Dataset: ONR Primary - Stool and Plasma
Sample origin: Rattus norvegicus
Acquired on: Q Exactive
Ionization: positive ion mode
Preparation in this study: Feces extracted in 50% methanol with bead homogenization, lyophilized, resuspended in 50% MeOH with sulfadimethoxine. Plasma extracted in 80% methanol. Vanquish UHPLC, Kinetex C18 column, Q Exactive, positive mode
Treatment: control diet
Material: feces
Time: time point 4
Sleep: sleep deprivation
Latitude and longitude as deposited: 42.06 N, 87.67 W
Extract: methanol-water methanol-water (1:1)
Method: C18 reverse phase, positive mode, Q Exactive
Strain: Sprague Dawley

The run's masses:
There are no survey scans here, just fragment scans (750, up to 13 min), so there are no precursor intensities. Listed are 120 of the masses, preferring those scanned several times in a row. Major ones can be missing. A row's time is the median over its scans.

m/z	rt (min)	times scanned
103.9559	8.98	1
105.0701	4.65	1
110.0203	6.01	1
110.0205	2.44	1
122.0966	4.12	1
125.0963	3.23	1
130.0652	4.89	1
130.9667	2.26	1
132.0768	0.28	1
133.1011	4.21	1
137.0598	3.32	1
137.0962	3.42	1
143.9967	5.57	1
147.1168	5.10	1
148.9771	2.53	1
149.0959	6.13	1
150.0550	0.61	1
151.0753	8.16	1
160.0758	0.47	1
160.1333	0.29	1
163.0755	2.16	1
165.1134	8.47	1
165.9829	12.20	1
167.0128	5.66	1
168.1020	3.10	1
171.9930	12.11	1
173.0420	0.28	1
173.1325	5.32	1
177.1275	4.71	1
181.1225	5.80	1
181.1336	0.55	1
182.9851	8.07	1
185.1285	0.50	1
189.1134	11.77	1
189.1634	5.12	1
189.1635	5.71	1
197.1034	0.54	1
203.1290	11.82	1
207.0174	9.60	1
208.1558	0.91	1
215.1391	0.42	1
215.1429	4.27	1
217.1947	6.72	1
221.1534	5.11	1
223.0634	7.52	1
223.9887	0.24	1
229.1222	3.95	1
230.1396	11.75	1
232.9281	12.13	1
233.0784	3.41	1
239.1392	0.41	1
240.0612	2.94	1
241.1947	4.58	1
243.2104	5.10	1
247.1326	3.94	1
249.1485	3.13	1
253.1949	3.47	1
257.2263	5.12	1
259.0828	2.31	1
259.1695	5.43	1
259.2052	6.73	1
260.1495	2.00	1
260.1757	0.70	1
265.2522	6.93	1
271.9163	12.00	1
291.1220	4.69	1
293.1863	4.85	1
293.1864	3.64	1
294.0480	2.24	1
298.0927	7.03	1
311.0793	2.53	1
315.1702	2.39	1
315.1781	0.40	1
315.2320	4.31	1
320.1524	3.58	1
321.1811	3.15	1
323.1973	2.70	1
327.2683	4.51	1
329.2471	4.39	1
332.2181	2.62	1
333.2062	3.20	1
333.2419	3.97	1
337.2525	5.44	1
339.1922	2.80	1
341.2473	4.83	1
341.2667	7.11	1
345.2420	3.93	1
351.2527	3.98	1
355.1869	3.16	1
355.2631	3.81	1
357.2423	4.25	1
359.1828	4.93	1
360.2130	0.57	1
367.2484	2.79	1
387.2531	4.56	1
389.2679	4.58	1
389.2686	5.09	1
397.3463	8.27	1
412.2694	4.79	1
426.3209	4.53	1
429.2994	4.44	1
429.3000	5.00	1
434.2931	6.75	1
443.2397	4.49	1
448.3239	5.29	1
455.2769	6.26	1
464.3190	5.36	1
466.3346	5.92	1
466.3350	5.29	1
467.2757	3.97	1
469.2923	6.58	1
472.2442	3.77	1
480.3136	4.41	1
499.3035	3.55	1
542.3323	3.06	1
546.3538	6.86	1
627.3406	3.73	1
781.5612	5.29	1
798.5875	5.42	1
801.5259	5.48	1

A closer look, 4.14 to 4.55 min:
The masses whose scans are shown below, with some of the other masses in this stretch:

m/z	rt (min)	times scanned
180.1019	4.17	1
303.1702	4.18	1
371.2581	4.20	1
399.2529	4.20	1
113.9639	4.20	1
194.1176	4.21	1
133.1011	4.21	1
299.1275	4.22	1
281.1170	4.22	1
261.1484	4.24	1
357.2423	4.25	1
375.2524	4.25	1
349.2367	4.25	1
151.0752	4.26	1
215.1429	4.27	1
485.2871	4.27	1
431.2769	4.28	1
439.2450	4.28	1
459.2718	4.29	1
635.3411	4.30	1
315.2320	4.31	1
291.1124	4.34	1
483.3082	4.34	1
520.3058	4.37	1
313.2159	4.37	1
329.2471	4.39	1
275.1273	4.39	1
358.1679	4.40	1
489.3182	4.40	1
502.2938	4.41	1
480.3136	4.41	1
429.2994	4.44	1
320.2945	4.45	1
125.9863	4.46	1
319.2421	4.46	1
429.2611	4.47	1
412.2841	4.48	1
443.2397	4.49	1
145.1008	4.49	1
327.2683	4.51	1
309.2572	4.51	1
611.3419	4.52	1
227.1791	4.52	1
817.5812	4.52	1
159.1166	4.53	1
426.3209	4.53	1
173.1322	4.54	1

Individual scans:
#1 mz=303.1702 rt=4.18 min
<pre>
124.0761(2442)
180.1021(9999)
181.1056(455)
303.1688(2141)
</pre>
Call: Tentative composition C17H23N2O3+.
Peak assignments:
- 303.1688 C17H23N2O3+ (precursor)
- 180.1021 C10H14NO2+
- 124.0761 C7H10NO+

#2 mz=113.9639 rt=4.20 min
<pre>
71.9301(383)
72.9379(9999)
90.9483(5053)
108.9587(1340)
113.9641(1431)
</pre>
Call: Likely iron adduct ion: FeC2H4NO+.

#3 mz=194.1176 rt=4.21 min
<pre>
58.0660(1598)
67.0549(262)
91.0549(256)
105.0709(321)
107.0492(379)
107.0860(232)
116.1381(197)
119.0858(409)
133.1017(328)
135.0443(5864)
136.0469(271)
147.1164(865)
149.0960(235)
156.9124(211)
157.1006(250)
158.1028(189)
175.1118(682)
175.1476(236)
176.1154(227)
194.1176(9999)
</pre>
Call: Tentatively (4-carboxyphenyl)methyl-trimethylazanium, C[N+](C)(C)Cc1ccc(C(=O)O)cc1 (C11H16NO2, [M]+).
Chance of each structure for C11H16NO2 [M]+:
- (4-carboxyphenyl)methyl-trimethylazanium, C[N+](C)(C)Cc1ccc(C(=O)O)cc1: 0.54
- (3-carboxyphenyl)methyl-trimethylazanium, C[N+](C)(C)Cc1cccc(C(=O)O)c1: 0.06
- other: 0.40
Peak assignments:
- 194.1176 C11H16NO2+ (precursor)
- 149.0960 C10H13O+ (loss of CH3NO)
- 135.0443 C8H7O2+ (loss of C3H9N)
- 133.1017 C10H13+ (loss of CH3NO2)
- 119.0858 C9H11+ (loss of C2H5NO2)
- 107.0492 C7H7O+ (loss of C4H9NO)
- 105.0709 C8H9+ (loss of C3H7NO2)
- 91.0549 C7H7+
- 67.0549 C5H7+
- 58.0660 C3H8N+

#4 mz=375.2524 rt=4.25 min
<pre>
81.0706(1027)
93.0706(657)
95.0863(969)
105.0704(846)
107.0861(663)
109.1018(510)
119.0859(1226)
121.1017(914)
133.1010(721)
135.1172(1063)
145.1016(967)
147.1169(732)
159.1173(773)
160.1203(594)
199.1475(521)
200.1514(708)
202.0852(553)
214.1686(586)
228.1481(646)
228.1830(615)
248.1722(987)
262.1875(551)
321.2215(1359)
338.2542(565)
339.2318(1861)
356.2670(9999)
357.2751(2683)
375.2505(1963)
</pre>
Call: Tentative composition C23H35O4+. Some main peaks are unassigned, so the spectrum may be mixed.

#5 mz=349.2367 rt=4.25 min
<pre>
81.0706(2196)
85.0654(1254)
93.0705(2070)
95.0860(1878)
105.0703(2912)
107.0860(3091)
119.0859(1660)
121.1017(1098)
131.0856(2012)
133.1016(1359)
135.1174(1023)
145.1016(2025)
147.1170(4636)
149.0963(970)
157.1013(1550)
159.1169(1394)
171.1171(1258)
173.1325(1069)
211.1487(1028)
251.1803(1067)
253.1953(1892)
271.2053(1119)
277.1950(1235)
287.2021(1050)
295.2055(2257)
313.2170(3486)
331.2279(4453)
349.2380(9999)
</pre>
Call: [M+H]+ of C21H32O4; a weak lead is Alfadolone, CC12CC(=O)C3C(CCC4CC(O)CCC43C)C1CCC2C(=O)CO or something close to it.
Chance of each structure for C21H32O4 [M+H]+:
- Alfadolone, CC12CC(=O)C3C(CCC4CC(O)CCC43C)C1CCC2C(=O)CO: 0.23
- CC(=O)C1(O)CCC2C3CCC4CC(O)CCC4(C)C3C(=O)CC21C: 0.20
- CC(=O)C1CCC2C3CCC4CC(O)C(O)CC4(C)C3C(=O)CC12C: 0.07
- other: 0.50
Peak assignments:
- 349.2380 C21H33O4+ (precursor)
- 331.2279 C21H31O3+ (loss of H2O)
- 313.2170 C21H29O2+ (loss of 2 H2O)
- 295.2055 C21H27O+ (loss of 3 H2O)
- 287.2021 C19H27O2+ (loss of C2H6O2)
- 277.1950 C21H25+
- 271.2053 C19H27O+ (loss of C2H6O3)
- 253.1953 C19H25+
- 251.1803 C19H23+
- 173.1325 C13H17+
- 171.1171 C13H15+
- 159.1169 C12H15+
- 157.1013 C12H13+
- 149.0963 C10H13O+
- 147.1170 C11H15+
- 145.1016 C11H13+
- 135.1174 C10H15+
- 133.1016 C10H13+
- 131.0856 C10H11+
- 121.1017 C9H13+
- 119.0859 C9H11+
- 107.0860 C8H11+
- 105.0703 C8H9+
- 95.0860 C7H11+
- 93.0705 C7H9+
- 85.0654 C5H9O+
- 81.0706 C6H9+

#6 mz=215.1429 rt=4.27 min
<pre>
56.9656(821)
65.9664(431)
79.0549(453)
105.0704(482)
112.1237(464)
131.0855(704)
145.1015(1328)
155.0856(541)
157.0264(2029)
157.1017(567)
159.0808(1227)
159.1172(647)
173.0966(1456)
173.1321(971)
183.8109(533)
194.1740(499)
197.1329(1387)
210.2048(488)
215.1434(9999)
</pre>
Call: The ion is C15H19O+.
Peak assignments:
- 215.1434 C15H19O+ (precursor)
- 197.1329 C15H17+ (loss of H2O)
- 173.1321 C13H17+ (loss of C2H2O)
- 173.0966 C12H13O+ (loss of C3H6)
- 159.1172 C12H15+ (loss of C3H4O)
- 159.0808 C11H11O+ (loss of C4H8)
- 157.1017 C12H13+ (loss of C3H6O)
- 155.0856 C12H11+ (loss of C3H8O)
- 145.1015 C11H13+ (loss of C4H6O)
- 131.0855 C10H11+ (loss of C5H8O)
- 105.0704 C8H9+
- 79.0549 C6H7+

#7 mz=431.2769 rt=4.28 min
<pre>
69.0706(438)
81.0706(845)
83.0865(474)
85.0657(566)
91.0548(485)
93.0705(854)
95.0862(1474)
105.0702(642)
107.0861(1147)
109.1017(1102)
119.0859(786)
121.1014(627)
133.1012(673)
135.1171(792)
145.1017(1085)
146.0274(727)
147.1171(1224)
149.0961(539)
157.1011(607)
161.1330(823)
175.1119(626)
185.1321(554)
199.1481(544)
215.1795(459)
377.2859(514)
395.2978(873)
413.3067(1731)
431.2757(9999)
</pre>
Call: Tentative composition C24H40NaO5+.
Peak assignments:
- 431.2757 C24H40NaO5+ (precursor)
- 215.1795 C16H23+
- 199.1481 C15H19+
- 185.1321 C14H17+
- 175.1119 C12H15O+
- 161.1330 C12H17+
- 157.1011 C12H13+
- 149.0961 C10H13O+
- 147.1171 C11H15+
- 145.1017 C11H13+
- 135.1171 C10H15+
- 133.1012 C10H13+
- 121.1014 C9H13+
- 119.0859 C9H11+
- 109.1017 C8H13+
- 107.0861 C8H11+
- 105.0702 C8H9+
- 95.0862 C7H11+
- 93.0705 C7H9+
- 91.0548 C7H7+
- 85.0657 C5H9O+
- 83.0865 C6H11+
- 81.0706 C6H9+
- 69.0706 C5H9+

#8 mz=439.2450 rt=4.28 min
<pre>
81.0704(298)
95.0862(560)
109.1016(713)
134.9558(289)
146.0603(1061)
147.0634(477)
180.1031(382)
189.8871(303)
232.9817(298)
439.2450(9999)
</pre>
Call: The ion is C25H36NaO5+. This ion alone may not settle the call.

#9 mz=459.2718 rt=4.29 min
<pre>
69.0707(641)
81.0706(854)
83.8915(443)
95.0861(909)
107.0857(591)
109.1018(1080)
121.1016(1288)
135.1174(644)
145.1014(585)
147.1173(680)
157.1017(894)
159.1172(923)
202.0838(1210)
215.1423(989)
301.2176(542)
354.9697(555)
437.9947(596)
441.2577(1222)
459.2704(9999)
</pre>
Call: Tentative composition C25H40NaO6+.
Peak assignments:
- 459.2704 C25H40NaO6+ (precursor)
- 301.2176 C20H29O2+
- 159.1172 C12H15+
- 157.1017 C12H13+
- 147.1173 C11H15+
- 145.1014 C11H13+
- 135.1174 C10H15+
- 121.1016 C9H13+
- 109.1018 C8H13+
- 107.0857 C8H11+
- 95.0861 C7H11+
- 81.0706 C6H9+
- 69.0707 C5H9+

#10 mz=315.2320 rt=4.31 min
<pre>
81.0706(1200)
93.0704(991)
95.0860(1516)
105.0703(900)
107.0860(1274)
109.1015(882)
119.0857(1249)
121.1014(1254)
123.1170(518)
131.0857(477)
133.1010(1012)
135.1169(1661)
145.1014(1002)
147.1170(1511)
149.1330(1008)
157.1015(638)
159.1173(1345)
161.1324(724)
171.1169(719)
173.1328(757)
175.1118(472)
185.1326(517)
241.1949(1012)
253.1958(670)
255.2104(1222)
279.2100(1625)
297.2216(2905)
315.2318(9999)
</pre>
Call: [M+H-H2O]+ of C21H32O3; probably Alfaxalone, CC(=O)C1CCC2C3CCC4CC(O)CCC4(C)C3C(=O)CC12C or a near isomer.
Chance of each structure for C21H32O3 [M+H-H2O]+:
- Alfaxalone, CC(=O)C1CCC2C3CCC4CC(O)CCC4(C)C3C(=O)CC12C: 0.48
- 21-Hydroxypregnenolone, CC12CCC(O)CC1=CCC1C2CCC2(C)C(C(=O)CO)CCC12: 0.26
- CC(=O)C12OC1CC1C3CCC4CC(O)CCC4(C)C3CCC12C: 0.06
- other: 0.20
Peak assignments:
- 315.2318 C21H31O2+ (precursor)
- 297.2216 C21H29O+ (loss of H2O)
- 255.2104 C19H27+ (loss of C2H4O2)
- 253.1958 C19H25+ (loss of C2H6O2)
- 241.1949 C18H25+ (loss of C3H6O2)
- 185.1326 C14H17+
- 175.1118 C12H15O+
- 173.1328 C13H17+
- 171.1169 C13H15+
- 161.1324 C12H17+
- 159.1173 C12H15+
- 157.1015 C12H13+
- 149.1330 C11H17+
- 147.1170 C11H15+
- 145.1014 C11H13+
- 135.1169 C10H15+
- 133.1010 C10H13+
- 131.0857 C10H11+
- 123.1170 C9H15+
- 121.1014 C9H13+
- 119.0857 C9H11+
- 109.1015 C8H13+
- 107.0860 C8H11+
- 105.0703 C8H9+
- 95.0860 C7H11+
- 93.0704 C7H9+
- 81.0706 C6H9+

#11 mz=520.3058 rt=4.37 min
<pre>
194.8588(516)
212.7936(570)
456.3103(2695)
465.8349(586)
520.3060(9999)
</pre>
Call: Ion C27H47NNaO5S+, likely [M+Na]+ of C27H47NO5S; structure open. This ion alone may not settle the call.
Peak assignments:
- 520.3060 C27H47NNaO5S+ (precursor)
- 456.3103 C26H43NNaO4+ (loss of CH4OS)

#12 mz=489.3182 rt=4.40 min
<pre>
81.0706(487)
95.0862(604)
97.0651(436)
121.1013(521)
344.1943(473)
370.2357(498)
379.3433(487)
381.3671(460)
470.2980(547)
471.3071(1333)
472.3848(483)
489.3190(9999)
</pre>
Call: Tentative composition C27H46NaO6+.
Peak assignments:
- 489.3190 C27H46NaO6+ (precursor)
- 471.3071 C27H44NaO5+ (loss of H2O)
- 370.2357 C20H34O6+•
- 121.1013 C9H13+
- 97.0651 C6H9O+
- 95.0862 C7H11+
- 81.0706 C6H9+

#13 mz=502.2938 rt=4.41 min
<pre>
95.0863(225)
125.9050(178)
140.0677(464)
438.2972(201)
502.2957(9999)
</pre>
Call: Ion C27H45NNaO4S+, likely [M+Na]+ of C27H45NO4S; structure open. This ion alone may not settle the call.
Peak assignments:
- 502.2957 C27H45NNaO4S+ (precursor)
- 438.2972 C26H41NNaO3+ (loss of CH4OS)
- 140.0677 C5H11NNaO2+
- 95.0863 C7H11+

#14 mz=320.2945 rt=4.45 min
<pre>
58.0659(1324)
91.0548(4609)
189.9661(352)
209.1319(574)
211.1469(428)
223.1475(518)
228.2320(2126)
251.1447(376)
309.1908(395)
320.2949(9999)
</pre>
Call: Ion C21H38NO+, likely [M]+ of C21H38NO; structure open. Class: Benzene and substituted derivatives.
Chance of each structure for C21H38NO [M]+:
- benzyl-(12-hydroxydodecyl)-dimethylazanium, C[N+](C)(CCCCCCCCCCCCO)Cc1ccccc1: 0.48
- benzyl-(2-hydroxydodecyl)-dimethylazanium, CCCCCCCCCCC(O)C[N+](C)(C)Cc1ccccc1: 0.12
- benzyl-(11-hydroxydodecyl)-dimethylazanium, CC(O)CCCCCCCCCC[N+](C)(C)Cc1ccccc1: 0.10
- other: 0.30
Peak assignments:
- 320.2949 C21H38NO+ (precursor)
- 228.2320 C14H30NO+ (loss of C7H8)
- 91.0548 C7H7+
- 58.0659 C3H8N+

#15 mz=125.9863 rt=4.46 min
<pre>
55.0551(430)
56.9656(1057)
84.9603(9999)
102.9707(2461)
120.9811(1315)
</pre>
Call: Likely calcium adduct ion: CaC3H4NO2+.

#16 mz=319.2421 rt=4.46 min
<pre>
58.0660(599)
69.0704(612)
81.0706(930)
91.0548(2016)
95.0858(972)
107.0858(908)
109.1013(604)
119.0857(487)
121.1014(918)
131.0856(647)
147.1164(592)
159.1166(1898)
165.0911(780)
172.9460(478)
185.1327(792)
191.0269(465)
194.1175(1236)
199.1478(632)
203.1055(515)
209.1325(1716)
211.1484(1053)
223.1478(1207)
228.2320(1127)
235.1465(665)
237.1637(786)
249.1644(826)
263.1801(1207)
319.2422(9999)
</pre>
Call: Tentative composition C24H31+. A better scan would help confirm this.
Peak assignments:
- 319.2422 C24H31+ (precursor)
- 263.1801 C20H23+ (loss of C4H8)
- 249.1644 C19H21+ (loss of C5H10)
- 237.1637 C18H21+ (loss of C6H10)
- 223.1478 C17H19+ (loss of C7H12)
- 211.1484 C16H19+
- 209.1325 C16H17+
- 199.1478 C15H19+
- 185.1327 C14H17+
- 159.1166 C12H15+
- 147.1164 C11H15+
- 131.0856 C10H11+
- 121.1014 C9H13+
- 119.0857 C9H11+
- 109.1013 C8H13+
- 107.0858 C8H11+
- 95.0858 C7H11+
- 91.0548 C7H7+
- 81.0706 C6H9+
- 69.0704 C5H9+

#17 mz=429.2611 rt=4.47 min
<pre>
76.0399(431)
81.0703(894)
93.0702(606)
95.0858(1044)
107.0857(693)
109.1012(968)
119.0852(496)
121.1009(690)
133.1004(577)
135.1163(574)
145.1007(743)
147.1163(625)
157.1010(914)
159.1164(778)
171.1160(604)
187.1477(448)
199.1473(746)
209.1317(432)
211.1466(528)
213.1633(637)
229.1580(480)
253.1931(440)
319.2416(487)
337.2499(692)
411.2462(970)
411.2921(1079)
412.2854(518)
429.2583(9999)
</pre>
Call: Low-mass fragments fit 157.1010 C12H13+, 121.1009 C9H13+, 119.0852 C9H11+, 109.1012 C8H13+, 107.0857 C8H11+, 95.0858 C7H11+, 93.0702 C7H9+, 81.0703 C6H9+, 76.0399 C2H6NO2+. No formula scored well. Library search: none.

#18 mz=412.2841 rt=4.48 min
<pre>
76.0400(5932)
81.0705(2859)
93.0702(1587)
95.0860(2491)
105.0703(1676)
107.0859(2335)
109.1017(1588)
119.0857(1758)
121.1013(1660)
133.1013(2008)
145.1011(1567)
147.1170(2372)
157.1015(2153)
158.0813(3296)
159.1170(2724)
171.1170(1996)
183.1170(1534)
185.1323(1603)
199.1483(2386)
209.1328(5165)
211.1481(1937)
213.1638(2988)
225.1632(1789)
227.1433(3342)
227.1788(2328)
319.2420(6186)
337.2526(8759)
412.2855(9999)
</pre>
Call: Ion C26H38NO3+, likely [M+H-2H2O]+ of C26H41NO5; structure open. Class: Steroids and steroid derivatives.
Peak assignments:
- 412.2855 C26H38NO3+ (precursor)
- 337.2526 C24H33O+ (loss of C2H5NO2)
- 319.2420 C24H31+ (loss of C2H7NO3)
- 227.1433 C16H19O+
- 213.1638 C16H21+
- 211.1481 C16H19+
- 209.1328 C16H17+
- 199.1483 C15H19+
- 185.1323 C14H17+
- 183.1170 C14H15+
- 171.1170 C13H15+
- 159.1170 C12H15+
- 158.0813 C7H12NO3+
- 157.1015 C12H13+
- 147.1170 C11H15+
- 145.1011 C11H13+
- 133.1013 C10H13+
- 121.1013 C9H13+
- 119.0857 C9H11+
- 109.1017 C8H13+
- 107.0859 C8H11+
- 105.0703 C8H9+
- 95.0860 C7H11+
- 93.0702 C7H9+
- 81.0705 C6H9+
- 76.0400 C2H6NO2+

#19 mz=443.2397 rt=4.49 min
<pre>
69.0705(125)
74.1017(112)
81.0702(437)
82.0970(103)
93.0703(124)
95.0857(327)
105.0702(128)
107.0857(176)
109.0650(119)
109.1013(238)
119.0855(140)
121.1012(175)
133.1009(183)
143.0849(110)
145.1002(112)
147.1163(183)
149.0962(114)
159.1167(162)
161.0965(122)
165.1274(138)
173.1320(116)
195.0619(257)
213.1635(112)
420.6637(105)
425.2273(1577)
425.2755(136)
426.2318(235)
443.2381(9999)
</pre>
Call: Low-mass fragments fit 159.1167 C12H15+, 149.0962 C10H13O+, 133.1009 C10H13+, 121.1012 C9H13+, 119.0855 C9H11+, 109.1013 C8H13+, 109.0650 C7H9O+, 107.0857 C8H11+, 105.0702 C8H9+, 95.0857 C7H11+, 93.0703 C7H9+, 81.0702 C6H9+, 69.0705 C5H9+. Candidate ion formulas, none certain: C21H35N2O8+, score 0.45. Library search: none.

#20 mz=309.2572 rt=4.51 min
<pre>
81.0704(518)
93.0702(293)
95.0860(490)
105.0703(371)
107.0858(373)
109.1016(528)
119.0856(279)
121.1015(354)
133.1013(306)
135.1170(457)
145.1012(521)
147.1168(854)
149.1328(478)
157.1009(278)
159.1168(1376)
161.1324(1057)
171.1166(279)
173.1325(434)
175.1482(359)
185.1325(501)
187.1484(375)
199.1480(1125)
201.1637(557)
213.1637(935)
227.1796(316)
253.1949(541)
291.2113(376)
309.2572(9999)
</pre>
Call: Tentative composition C23H33+. The call may need more than this one scan.
Peak assignments:
- 309.2572 C23H33+ (precursor)
- 253.1949 C19H25+ (loss of C4H8)
- 227.1796 C17H23+ (loss of C6H10)
- 213.1637 C16H21+ (loss of C7H12)
- 201.1637 C15H21+
- 199.1480 C15H19+
- 187.1484 C14H19+
- 185.1325 C14H17+
- 175.1482 C13H19+
- 173.1325 C13H17+
- 171.1166 C13H15+
- 161.1324 C12H17+
- 159.1168 C12H15+
- 157.1009 C12H13+
- 149.1328 C11H17+
- 147.1168 C11H15+
- 145.1012 C11H13+
- 135.1170 C10H15+
- 133.1013 C10H13+
- 121.1015 C9H13+
- 119.0856 C9H11+
- 109.1016 C8H13+
- 107.0858 C8H11+
- 105.0703 C8H9+
- 95.0860 C7H11+
- 93.0702 C7H9+
- 81.0704 C6H9+

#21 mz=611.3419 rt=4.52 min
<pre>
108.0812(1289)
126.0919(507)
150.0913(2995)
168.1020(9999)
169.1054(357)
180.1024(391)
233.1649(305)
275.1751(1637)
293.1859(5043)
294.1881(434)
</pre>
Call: Tentative composition C33H47N4O7+.
Peak assignments:
- 293.1859 C16H25N2O3+
- 275.1751 C16H23N2O2+
- 168.1020 C9H14NO2+
- 150.0913 C9H12NO+
- 126.0919 C7H12NO+
- 108.0812 C7H10N+

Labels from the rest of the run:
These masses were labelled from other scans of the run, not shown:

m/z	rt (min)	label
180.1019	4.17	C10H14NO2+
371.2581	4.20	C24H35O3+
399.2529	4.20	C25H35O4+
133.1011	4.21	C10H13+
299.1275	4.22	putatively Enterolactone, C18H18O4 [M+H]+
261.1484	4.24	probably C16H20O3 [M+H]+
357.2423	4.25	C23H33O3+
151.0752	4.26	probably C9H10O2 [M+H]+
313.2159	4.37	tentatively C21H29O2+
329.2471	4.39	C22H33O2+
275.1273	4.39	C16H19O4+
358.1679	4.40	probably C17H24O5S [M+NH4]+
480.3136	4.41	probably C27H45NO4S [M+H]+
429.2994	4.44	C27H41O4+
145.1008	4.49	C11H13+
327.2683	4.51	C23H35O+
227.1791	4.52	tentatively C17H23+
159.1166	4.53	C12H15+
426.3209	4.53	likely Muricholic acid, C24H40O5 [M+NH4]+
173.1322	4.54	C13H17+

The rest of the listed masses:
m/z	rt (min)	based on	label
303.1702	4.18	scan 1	tentatively C17H23N2O3+
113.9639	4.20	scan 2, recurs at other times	probably an iron adduct ion (perhaps background, or a peak's tail)
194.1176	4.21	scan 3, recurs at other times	tentatively (4-carboxyphenyl)methyl-trimethylazanium, C11H16NO2 [M]+, usually a lab contaminant (perhaps background, or a peak's tail)
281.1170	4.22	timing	probably [M+H-H2O]+ of the molecule that gives 299.1275 (putatively Enterolactone)
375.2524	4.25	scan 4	tentatively C23H35O4+ (the spectrum may be mixed)
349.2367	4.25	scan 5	tentatively Alfadolone or an isomer, C21H32O4 [M+H]+
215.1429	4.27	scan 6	C15H19O+
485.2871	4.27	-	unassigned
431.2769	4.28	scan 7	tentatively C24H40NaO5+
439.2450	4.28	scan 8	probably C25H36NaO5+
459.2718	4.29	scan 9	tentatively C25H40NaO6+
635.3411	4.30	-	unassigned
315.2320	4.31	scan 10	likely Alfaxalone or an isomer, C21H32O3 [M+H-H2O]+
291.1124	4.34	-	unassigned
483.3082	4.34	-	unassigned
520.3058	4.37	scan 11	probably C27H47NO5S [M+Na]+
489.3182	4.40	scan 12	tentatively C27H46NaO6+
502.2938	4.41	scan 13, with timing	probably [M+Na]+ of the molecule that gives 480.3136 (C27H45NO4S)
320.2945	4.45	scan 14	probably C21H38NO [M]+
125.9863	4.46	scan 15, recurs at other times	probably a calcium adduct ion (perhaps background, or a peak's tail)
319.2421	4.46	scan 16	tentatively C24H31+
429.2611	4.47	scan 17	unassigned
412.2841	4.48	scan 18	probably C26H41NO5 [M+H-2H2O]+
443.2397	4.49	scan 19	unassigned
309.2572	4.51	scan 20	tentatively C23H33+
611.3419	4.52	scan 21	tentatively C33H47N4O7+
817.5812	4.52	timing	probably [2M+H]+ of the molecule that gives 426.3209 (likely Muricholic acid)

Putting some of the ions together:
- At 4.22 min, 2 masses probably come from one molecule, putatively Enterolactone (C18H18O4): 299.1275 [M+H]+ and 281.1170 [M+H-H2O]+.
- At 4.41 min, 2 masses probably come from one molecule, C27H45NO4S: 480.3136 [M+H]+ and 502.2938 [M+Na]+.
- At 4.53 min, 2 masses probably come from one molecule, likely Muricholic acid (C24H40O5): 426.3209 [M+NH4]+ and 817.5812 [2M+H]+.